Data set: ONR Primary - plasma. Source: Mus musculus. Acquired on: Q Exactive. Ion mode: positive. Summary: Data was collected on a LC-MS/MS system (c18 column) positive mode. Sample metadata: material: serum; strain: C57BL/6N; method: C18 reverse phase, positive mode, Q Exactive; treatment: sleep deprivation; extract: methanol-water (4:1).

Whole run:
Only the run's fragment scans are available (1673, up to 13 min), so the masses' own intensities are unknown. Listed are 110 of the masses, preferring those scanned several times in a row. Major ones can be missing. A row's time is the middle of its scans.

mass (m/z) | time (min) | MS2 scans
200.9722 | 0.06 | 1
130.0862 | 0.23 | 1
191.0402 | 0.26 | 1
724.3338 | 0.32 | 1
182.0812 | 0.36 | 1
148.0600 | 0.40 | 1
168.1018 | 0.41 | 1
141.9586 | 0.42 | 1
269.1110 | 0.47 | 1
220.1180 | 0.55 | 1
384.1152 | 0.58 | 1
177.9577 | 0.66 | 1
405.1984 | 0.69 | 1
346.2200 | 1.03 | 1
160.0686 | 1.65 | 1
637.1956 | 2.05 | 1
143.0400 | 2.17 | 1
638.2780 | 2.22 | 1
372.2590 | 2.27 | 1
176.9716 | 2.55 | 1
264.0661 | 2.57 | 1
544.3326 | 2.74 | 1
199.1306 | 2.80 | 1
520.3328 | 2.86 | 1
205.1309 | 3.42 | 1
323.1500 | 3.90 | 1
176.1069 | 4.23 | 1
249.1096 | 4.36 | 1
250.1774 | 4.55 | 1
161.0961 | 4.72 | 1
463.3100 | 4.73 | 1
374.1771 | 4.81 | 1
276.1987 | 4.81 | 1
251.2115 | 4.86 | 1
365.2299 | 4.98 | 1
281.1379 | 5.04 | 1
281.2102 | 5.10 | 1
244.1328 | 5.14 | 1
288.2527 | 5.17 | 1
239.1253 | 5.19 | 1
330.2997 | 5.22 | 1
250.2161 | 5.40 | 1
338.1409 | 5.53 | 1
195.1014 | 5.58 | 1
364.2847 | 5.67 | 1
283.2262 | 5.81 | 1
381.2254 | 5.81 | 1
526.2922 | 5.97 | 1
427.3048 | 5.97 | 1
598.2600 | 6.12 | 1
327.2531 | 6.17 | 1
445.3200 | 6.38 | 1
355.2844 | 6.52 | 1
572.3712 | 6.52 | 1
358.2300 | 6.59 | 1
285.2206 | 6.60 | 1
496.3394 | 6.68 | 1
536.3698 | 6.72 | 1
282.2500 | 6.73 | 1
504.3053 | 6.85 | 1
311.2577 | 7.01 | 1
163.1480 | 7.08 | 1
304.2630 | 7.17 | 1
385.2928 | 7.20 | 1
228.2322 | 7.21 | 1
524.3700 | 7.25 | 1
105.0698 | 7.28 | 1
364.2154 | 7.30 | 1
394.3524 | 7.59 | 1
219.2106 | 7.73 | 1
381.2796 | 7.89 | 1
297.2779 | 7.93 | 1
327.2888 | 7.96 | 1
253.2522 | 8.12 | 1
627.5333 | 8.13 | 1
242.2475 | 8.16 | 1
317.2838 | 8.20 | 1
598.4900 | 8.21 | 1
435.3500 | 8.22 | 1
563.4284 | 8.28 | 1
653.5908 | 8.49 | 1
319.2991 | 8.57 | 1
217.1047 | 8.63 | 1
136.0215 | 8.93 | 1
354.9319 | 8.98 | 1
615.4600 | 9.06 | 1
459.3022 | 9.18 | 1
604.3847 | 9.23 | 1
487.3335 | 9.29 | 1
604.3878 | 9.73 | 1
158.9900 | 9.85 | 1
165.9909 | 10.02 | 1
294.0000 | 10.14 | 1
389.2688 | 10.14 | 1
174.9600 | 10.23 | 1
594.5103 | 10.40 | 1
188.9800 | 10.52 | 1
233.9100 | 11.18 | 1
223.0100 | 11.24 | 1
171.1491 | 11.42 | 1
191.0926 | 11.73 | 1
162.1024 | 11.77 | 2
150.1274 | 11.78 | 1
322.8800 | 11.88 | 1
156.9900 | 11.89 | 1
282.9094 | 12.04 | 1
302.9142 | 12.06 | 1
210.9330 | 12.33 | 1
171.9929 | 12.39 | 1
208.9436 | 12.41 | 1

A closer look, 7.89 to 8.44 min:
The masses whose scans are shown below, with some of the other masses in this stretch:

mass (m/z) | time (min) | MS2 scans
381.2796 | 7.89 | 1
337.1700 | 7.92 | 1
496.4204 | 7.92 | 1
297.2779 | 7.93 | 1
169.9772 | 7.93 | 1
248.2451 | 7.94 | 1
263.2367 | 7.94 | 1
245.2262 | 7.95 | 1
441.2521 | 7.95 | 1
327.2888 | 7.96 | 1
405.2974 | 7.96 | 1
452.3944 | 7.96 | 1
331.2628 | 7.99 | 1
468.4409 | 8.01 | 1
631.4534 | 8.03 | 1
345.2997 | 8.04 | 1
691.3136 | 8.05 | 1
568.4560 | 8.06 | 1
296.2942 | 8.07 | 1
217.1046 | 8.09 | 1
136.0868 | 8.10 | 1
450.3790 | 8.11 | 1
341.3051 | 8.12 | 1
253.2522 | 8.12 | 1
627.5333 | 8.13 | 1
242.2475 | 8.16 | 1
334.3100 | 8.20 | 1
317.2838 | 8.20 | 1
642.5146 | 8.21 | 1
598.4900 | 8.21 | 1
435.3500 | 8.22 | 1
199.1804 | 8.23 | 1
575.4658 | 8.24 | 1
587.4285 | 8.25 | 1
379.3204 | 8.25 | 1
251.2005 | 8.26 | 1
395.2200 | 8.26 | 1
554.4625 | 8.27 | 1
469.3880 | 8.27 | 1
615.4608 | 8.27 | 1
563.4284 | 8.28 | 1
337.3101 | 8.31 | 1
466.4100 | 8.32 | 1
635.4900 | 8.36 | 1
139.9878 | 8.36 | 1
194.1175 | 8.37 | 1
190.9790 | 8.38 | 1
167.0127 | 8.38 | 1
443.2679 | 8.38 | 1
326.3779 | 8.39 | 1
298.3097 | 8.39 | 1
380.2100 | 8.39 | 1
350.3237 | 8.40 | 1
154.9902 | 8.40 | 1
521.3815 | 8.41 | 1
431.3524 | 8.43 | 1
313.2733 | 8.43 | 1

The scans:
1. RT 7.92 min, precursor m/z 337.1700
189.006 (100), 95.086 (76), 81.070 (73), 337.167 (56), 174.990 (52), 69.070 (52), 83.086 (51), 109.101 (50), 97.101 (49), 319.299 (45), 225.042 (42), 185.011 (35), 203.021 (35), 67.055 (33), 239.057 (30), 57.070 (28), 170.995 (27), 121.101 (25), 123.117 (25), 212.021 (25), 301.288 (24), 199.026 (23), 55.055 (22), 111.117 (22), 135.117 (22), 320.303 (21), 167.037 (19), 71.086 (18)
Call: Small ions: 135.117 C10H15+, 123.117 C9H15+, 121.101 C9H13+, 111.117 C8H15+, 109.101 C8H13+, 97.101 C7H13+, 95.086 C7H11+, 83.086 C6H11+, 81.070 C6H9+, 71.086 C5H11+, 69.070 C5H9+, 67.055 C5H7+, 57.070 C4H9+, 55.055 C4H7+. No confident formula. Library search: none.

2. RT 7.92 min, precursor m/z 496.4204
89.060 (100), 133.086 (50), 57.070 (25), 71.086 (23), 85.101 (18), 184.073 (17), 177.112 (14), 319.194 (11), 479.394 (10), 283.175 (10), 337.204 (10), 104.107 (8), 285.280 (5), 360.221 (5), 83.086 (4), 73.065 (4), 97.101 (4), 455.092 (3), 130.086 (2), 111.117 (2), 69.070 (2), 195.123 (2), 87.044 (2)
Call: [M+NH4]+ of C26H54O7; a weak lead is 3,6,9,12,15,18-Hexaoxadotriacontan-1-ol, CCCCCCCCCCCCCCOCCOCCOCCOCCOCCOCCO or something close to it. Confidence 0.57. Class: Organooxygen compounds.
Peak formulas, by exact mass:
- 57.070 C4H9+
- 71.086 C5H11+
- 83.086 C6H11+
- 85.101 C6H13+
- 283.175 C12H27O7+
- 479.394 C26H55O7+

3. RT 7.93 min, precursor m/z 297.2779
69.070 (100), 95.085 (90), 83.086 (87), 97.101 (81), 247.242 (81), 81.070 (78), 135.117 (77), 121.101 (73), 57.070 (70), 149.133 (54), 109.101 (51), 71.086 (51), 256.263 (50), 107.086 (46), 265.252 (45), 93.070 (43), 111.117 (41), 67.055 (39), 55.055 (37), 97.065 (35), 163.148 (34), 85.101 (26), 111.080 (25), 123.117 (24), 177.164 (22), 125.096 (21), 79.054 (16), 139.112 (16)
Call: Tentatively the lipid FA 18:1 methyl ester (C19H36O2, [M+H]+). Confidence 0.65.
Peak formulas, by exact mass:
- 55.055 C4H7+
- 57.070 C4H9+
- 67.055 C5H7+
- 69.070 C5H9+
- 71.086 C5H11+
- 79.054 C6H7+
- 81.070 C6H9+
- 83.086 C6H11+
- 85.101 C6H13+
- 93.070 C7H9+
- 95.085 C7H11+
- 97.065 C6H9O+
- 97.101 C7H13+
- 107.086 C8H11+
- 109.101 C8H13+
- 111.080 C7H11O+
- 111.117 C8H15+
- 121.101 C9H13+
- 123.117 C9H15+
- 125.096 C8H13O+
- 135.117 C10H15+
- 139.112 C9H15O+
- 149.133 C11H17+
- 163.148 C12H19+
- 247.242 C18H31+
- 265.252 C18H33O+

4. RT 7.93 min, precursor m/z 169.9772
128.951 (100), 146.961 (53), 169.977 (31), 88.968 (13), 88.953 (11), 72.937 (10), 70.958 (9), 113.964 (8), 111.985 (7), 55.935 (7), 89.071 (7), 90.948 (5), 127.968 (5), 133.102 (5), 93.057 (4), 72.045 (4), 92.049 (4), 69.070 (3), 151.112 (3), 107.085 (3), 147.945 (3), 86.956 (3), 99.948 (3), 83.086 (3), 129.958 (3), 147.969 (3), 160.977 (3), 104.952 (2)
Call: Reads as inorganic or metal-containing ion. Confidence 0.80.

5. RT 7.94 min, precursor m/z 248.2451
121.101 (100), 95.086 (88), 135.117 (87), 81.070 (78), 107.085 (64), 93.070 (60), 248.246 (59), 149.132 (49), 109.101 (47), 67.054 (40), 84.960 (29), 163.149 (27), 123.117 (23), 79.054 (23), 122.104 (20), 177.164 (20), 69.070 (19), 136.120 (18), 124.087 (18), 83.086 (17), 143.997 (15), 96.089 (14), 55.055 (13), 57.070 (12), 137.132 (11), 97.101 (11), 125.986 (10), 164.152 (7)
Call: Best ion formula, uncertain: C18H31+. The selected precursor is its M+1 isotope peak. Confidence 0.87.

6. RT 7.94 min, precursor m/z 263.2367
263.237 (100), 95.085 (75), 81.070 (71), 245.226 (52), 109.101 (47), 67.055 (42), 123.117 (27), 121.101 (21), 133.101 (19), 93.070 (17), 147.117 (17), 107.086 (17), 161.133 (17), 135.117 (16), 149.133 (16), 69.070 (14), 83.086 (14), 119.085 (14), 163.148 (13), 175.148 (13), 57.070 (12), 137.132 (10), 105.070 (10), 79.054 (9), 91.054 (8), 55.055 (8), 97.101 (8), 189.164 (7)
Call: The ion is C18H31O+. Confidence 1.00. Class: Fatty Acyls.
Peak formulas, by exact mass:
- 55.055 C4H7+
- 57.070 C4H9+
- 67.055 C5H7+
- 69.070 C5H9+
- 79.054 C6H7+
- 81.070 C6H9+
- 83.086 C6H11+
- 91.054 C7H7+
- 93.070 C7H9+
- 95.085 C7H11+
- 97.101 C7H13+
- 105.070 C8H9+
- 107.086 C8H11+
- 109.101 C8H13+
- 119.085 C9H11+
- 121.101 C9H13+
- 123.117 C9H15+
- 133.101 C10H13+
- 135.117 C10H15+
- 137.132 C10H17+
- 147.117 C11H15+
- 149.133 C11H17+
- 161.133 C12H17+
- 163.148 C12H19+
- 175.148 C13H19+
- 189.164 C14H21+
- 245.226 C18H29+
- 263.237 precursor

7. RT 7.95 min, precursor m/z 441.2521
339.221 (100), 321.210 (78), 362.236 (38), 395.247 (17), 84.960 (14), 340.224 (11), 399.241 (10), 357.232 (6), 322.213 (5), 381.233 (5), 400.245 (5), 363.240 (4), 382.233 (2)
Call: Mass differences fit CH2O2 to 395.247. Ranked ion formulas (unconfirmed): C21H37N4O4S+, score 0.12. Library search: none.

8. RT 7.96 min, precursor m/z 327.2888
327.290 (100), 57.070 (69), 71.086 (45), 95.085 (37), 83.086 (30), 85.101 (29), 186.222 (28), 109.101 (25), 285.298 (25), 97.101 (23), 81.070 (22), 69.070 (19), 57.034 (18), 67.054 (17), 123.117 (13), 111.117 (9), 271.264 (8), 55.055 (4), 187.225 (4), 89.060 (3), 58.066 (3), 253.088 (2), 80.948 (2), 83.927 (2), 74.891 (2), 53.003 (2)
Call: Tentatively the lipid MG 17:0 (C20H40O4, [M+H-H2O]+). Confidence 0.66.
Peak formulas, by exact mass:
- 55.055 C4H7+
- 57.034 C3H5O+
- 57.070 C4H9+
- 67.054 C5H7+
- 69.070 C5H9+
- 71.086 C5H11+
- 81.070 C6H9+
- 83.086 C6H11+
- 85.101 C6H13+
- 95.085 C7H11+
- 97.101 C7H13+
- 109.101 C8H13+
- 111.117 C8H15+
- 123.117 C9H15+
- 271.264 C17H35O2+
- 327.290 precursor

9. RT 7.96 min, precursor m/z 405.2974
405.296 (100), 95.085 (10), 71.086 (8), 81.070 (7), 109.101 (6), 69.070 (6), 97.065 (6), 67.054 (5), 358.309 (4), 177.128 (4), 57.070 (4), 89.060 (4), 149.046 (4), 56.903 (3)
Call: The ion is C23H42NaO4+. Another ion of the same compound would help confirm this. Confidence 0.97.
Peak formulas, by exact mass:
- 57.070 C4H9+
- 67.054 C5H7+
- 69.070 C5H9+
- 71.086 C5H11+
- 81.070 C6H9+
- 95.085 C7H11+
- 97.065 C6H9O+
- 109.101 C8H13+
- 405.296 precursor

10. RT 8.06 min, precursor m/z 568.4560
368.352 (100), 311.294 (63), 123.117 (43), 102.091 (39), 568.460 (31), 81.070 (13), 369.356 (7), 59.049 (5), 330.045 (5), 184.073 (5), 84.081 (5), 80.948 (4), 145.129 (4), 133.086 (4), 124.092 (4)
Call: Ion C33H62NO6+, likely [M+H]+ of C33H61NO6; structure open. Confidence 0.96. Class: Fatty Acyls.
Peak formulas, by exact mass:
- 59.049 C3H7O+
- 81.070 C6H9+
- 84.081 C5H10N+
- 102.091 C5H12NO+
- 123.117 C9H15+
- 311.294 C20H39O2+
- 368.352 C23H46NO2+
- 568.460 precursor
Ranked candidates for C33H61NO6 [M+H]+:
- CCCCCCCCCCCCCCCCCC(=O)OCCN1C(C)(C)CC(OC(=O)CCC(=O)O)CC1(C)C (in silico) 0.22
- other 0.78

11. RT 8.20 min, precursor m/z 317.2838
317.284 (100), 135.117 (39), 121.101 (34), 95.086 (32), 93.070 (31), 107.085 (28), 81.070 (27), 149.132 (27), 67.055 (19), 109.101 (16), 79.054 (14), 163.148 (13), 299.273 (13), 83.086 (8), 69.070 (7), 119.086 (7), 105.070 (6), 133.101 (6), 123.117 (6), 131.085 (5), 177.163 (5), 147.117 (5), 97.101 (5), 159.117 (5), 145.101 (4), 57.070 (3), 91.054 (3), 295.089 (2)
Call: The ion is C22H37O+. Confidence 1.00.
Peak formulas, by exact mass:
- 57.070 C4H9+
- 67.055 C5H7+
- 69.070 C5H9+
- 79.054 C6H7+
- 81.070 C6H9+
- 83.086 C6H11+
- 91.054 C7H7+
- 93.070 C7H9+
- 95.086 C7H11+
- 97.101 C7H13+
- 105.070 C8H9+
- 107.085 C8H11+
- 109.101 C8H13+
- 119.086 C9H11+
- 121.101 C9H13+
- 123.117 C9H15+
- 131.085 C10H11+
- 133.101 C10H13+
- 135.117 C10H15+
- 145.101 C11H13+
- 147.117 C11H15+
- 149.132 C11H17+
- 159.117 C12H15+
- 163.148 C12H19+
- 177.163 C13H21+
- 299.273 C22H35+
- 317.284 precursor

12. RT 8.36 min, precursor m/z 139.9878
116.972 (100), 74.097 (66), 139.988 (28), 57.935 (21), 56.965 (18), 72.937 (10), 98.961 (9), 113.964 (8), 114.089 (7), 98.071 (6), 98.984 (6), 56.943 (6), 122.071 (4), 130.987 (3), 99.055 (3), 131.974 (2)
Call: Reads as inorganic or metal-containing ion. This scan alone may not settle the call. Confidence 0.78.

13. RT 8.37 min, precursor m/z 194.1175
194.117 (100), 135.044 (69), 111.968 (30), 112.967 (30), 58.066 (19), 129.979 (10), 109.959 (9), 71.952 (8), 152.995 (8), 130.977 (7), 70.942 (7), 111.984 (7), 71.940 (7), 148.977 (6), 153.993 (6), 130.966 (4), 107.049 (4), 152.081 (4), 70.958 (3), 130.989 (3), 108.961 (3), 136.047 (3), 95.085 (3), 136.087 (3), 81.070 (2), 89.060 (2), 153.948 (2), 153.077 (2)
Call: [M]+ of C11H16NO2; best candidate, uncertain: (4-carboxyphenyl)methyl-trimethylazanium, C[N+](C)(C)Cc1ccc(C(=O)O)cc1.

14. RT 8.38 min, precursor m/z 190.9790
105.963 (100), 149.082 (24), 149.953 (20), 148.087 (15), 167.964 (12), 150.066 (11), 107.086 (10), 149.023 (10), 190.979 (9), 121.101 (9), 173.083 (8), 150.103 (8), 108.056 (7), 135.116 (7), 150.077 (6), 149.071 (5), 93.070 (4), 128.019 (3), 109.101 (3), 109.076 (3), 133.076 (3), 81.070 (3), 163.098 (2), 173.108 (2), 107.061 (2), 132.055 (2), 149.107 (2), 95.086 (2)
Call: Reads as inorganic or metal-containing ion. This scan alone may not settle the call. Confidence 0.78.

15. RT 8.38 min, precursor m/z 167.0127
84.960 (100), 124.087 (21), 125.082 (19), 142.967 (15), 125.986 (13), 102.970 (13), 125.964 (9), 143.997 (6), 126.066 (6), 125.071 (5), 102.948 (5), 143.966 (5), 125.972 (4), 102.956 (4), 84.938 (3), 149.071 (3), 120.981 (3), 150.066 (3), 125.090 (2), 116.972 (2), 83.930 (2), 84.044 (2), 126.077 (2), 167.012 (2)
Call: Reads as inorganic or metal-containing ion. This scan alone may not settle the call. Confidence 0.78.

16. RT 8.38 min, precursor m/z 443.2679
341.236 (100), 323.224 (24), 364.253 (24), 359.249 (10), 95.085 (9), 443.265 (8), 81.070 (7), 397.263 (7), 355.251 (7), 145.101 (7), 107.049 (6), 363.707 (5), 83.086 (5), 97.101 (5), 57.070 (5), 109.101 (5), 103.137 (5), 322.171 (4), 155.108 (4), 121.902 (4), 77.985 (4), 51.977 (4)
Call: Small ions: 145.101 C11H13+, 107.049 C7H7O+, 95.085 C7H11+, 81.070 C6H9+. Ranked ion formulas (unconfirmed): C29H35N2O2+, score 0.28; C21H39N4O4S+, score 0.18. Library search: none.

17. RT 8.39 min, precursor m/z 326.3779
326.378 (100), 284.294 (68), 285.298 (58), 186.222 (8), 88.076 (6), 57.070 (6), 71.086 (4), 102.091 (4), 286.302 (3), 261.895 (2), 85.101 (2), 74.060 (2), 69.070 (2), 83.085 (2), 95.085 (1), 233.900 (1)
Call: Best ion formula, uncertain: C22H48N+. This scan alone may not settle the call. Much of the strong signal is not assigned to this ion.

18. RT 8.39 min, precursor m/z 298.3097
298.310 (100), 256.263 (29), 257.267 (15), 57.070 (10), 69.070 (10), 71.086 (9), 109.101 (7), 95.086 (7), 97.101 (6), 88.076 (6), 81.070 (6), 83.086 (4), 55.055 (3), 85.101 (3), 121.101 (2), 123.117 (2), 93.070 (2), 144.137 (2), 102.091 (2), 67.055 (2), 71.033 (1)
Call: Ion C19H40NO+, likely [M+H]+ of C19H39NO; structure open. Confidence 0.86.
Peak formulas, by exact mass:
- 55.055 C4H7+
- 57.070 C4H9+
- 67.055 C5H7+
- 69.070 C5H9+
- 71.086 C5H11+
- 81.070 C6H9+
- 83.086 C6H11+
- 85.101 C6H13+
- 88.076 C4H10NO+
- 93.070 C7H9+
- 95.086 C7H11+
- 97.101 C7H13+
- 102.091 C5H12NO+
- 109.101 C8H13+
- 121.101 C9H13+
- 123.117 C9H15+
- 256.263 C16H34NO+
- 298.310 precursor

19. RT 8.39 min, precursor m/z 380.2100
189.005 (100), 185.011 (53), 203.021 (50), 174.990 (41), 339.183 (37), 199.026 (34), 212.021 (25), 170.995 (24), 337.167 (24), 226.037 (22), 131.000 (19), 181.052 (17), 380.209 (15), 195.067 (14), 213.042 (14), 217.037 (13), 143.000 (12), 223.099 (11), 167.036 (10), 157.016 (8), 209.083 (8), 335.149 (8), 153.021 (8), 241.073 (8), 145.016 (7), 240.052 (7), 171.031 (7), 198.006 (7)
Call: Reads as metal adduct ion. Confidence 0.87.

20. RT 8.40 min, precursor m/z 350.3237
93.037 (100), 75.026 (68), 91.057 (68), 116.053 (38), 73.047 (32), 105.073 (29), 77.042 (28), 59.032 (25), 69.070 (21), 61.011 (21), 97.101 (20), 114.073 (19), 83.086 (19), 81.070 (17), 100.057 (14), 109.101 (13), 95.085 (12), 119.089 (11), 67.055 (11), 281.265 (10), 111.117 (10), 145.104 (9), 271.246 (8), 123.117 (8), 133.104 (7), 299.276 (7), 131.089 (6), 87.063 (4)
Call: Small ions: 123.117 C9H15+, 111.117 C8H15+, 109.101 C8H13+, 97.101 C7H13+, 95.085 C7H11+, 83.086 C6H11+, 81.070 C6H9+, 69.070 C5H9+, 67.055 C5H7+. No confident formula. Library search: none.

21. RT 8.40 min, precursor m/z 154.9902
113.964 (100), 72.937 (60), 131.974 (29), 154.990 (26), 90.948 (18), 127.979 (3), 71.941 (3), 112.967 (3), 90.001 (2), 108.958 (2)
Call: Reads as inorganic or metal-containing ion. Confidence 0.80.

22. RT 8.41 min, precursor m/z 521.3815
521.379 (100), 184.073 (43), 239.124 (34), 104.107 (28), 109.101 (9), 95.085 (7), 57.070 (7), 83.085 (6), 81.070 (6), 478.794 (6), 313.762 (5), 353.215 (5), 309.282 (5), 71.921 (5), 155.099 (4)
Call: Small ions: 109.101 C8H13+, 104.107 C5H14NO+, 95.085 C7H11+, 83.085 C6H11+, 81.070 C6H9+, 57.070 C4H9+. Commonly read as 104.107 (choline), though other structures fit. No confident formula. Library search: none.

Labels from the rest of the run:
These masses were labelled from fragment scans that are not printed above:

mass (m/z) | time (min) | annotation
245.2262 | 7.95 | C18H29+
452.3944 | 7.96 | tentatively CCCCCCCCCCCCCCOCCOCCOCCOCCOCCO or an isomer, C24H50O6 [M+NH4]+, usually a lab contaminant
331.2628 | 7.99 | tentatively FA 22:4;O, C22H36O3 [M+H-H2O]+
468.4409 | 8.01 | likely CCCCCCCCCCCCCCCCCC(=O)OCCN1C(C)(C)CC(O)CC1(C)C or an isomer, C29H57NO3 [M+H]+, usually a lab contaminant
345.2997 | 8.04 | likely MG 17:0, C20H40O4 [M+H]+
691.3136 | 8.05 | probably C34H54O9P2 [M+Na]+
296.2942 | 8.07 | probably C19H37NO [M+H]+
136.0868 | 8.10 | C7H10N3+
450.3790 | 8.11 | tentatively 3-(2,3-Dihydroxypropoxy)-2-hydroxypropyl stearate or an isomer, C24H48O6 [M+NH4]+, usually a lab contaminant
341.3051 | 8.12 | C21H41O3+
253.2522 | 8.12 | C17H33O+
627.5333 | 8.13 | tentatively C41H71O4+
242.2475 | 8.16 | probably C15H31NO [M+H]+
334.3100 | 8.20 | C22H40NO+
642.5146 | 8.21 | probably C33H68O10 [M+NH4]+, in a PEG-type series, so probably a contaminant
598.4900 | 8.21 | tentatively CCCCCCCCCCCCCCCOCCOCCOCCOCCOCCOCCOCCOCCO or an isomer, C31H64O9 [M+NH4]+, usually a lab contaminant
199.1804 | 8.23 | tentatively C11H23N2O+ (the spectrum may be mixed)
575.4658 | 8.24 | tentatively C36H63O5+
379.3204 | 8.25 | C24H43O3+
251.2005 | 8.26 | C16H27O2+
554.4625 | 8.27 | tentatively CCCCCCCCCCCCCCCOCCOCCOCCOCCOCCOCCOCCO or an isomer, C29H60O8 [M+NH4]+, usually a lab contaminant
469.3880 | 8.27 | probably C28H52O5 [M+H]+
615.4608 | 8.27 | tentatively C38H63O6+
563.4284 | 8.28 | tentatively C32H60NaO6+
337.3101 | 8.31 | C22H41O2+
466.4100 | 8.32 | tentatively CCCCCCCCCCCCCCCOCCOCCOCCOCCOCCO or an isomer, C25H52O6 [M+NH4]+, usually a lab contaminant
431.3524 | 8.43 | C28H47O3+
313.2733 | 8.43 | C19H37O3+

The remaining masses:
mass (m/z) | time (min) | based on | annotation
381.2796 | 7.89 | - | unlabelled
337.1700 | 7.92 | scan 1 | unlabelled
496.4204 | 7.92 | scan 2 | tentatively 3,6,9,12,15,18-Hexaoxadotriacontan-1-ol or an isomer, C26H54O7 [M+NH4]+, usually a lab contaminant
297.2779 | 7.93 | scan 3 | tentatively FA 18:1 methyl ester, C19H36O2 [M+H]+
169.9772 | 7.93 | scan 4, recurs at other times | probably an inorganic or metal-containing ion (perhaps background, or a peak's tail)
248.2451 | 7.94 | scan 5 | perhaps an isotope peak of C18H31+
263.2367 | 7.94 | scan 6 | C18H31O+
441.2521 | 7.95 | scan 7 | unlabelled
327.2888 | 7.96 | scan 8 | tentatively MG 17:0, C20H40O4 [M+H-H2O]+
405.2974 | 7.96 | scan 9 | probably C23H42NaO4+
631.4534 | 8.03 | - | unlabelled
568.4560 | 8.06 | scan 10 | probably C33H61NO6 [M+H]+
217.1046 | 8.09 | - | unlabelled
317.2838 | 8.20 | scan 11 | C22H37O+
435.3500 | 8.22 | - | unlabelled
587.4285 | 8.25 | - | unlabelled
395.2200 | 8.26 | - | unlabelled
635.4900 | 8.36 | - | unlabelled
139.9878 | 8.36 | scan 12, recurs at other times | probably an inorganic or metal-containing ion (perhaps background, or a peak's tail)
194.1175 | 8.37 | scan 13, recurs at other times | tentatively (4-carboxyphenyl)methyl-trimethylazanium, C11H16NO2 [M]+, usually a lab contaminant (perhaps background, or a peak's tail)
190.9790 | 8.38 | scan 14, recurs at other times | probably an inorganic or metal-containing ion (perhaps background, or a peak's tail)
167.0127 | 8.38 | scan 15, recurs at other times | probably an inorganic or metal-containing ion (perhaps background, or a peak's tail)
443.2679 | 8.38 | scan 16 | unlabelled
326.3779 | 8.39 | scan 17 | tentatively C22H48N+ (the spectrum may be mixed)
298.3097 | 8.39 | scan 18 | probably C19H39NO [M+H]+
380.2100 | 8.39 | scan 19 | probably a metal adduct ion
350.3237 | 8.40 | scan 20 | unlabelled
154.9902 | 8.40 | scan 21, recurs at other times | probably an inorganic or metal-containing ion (perhaps background, or a peak's tail)
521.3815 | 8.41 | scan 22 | unlabelled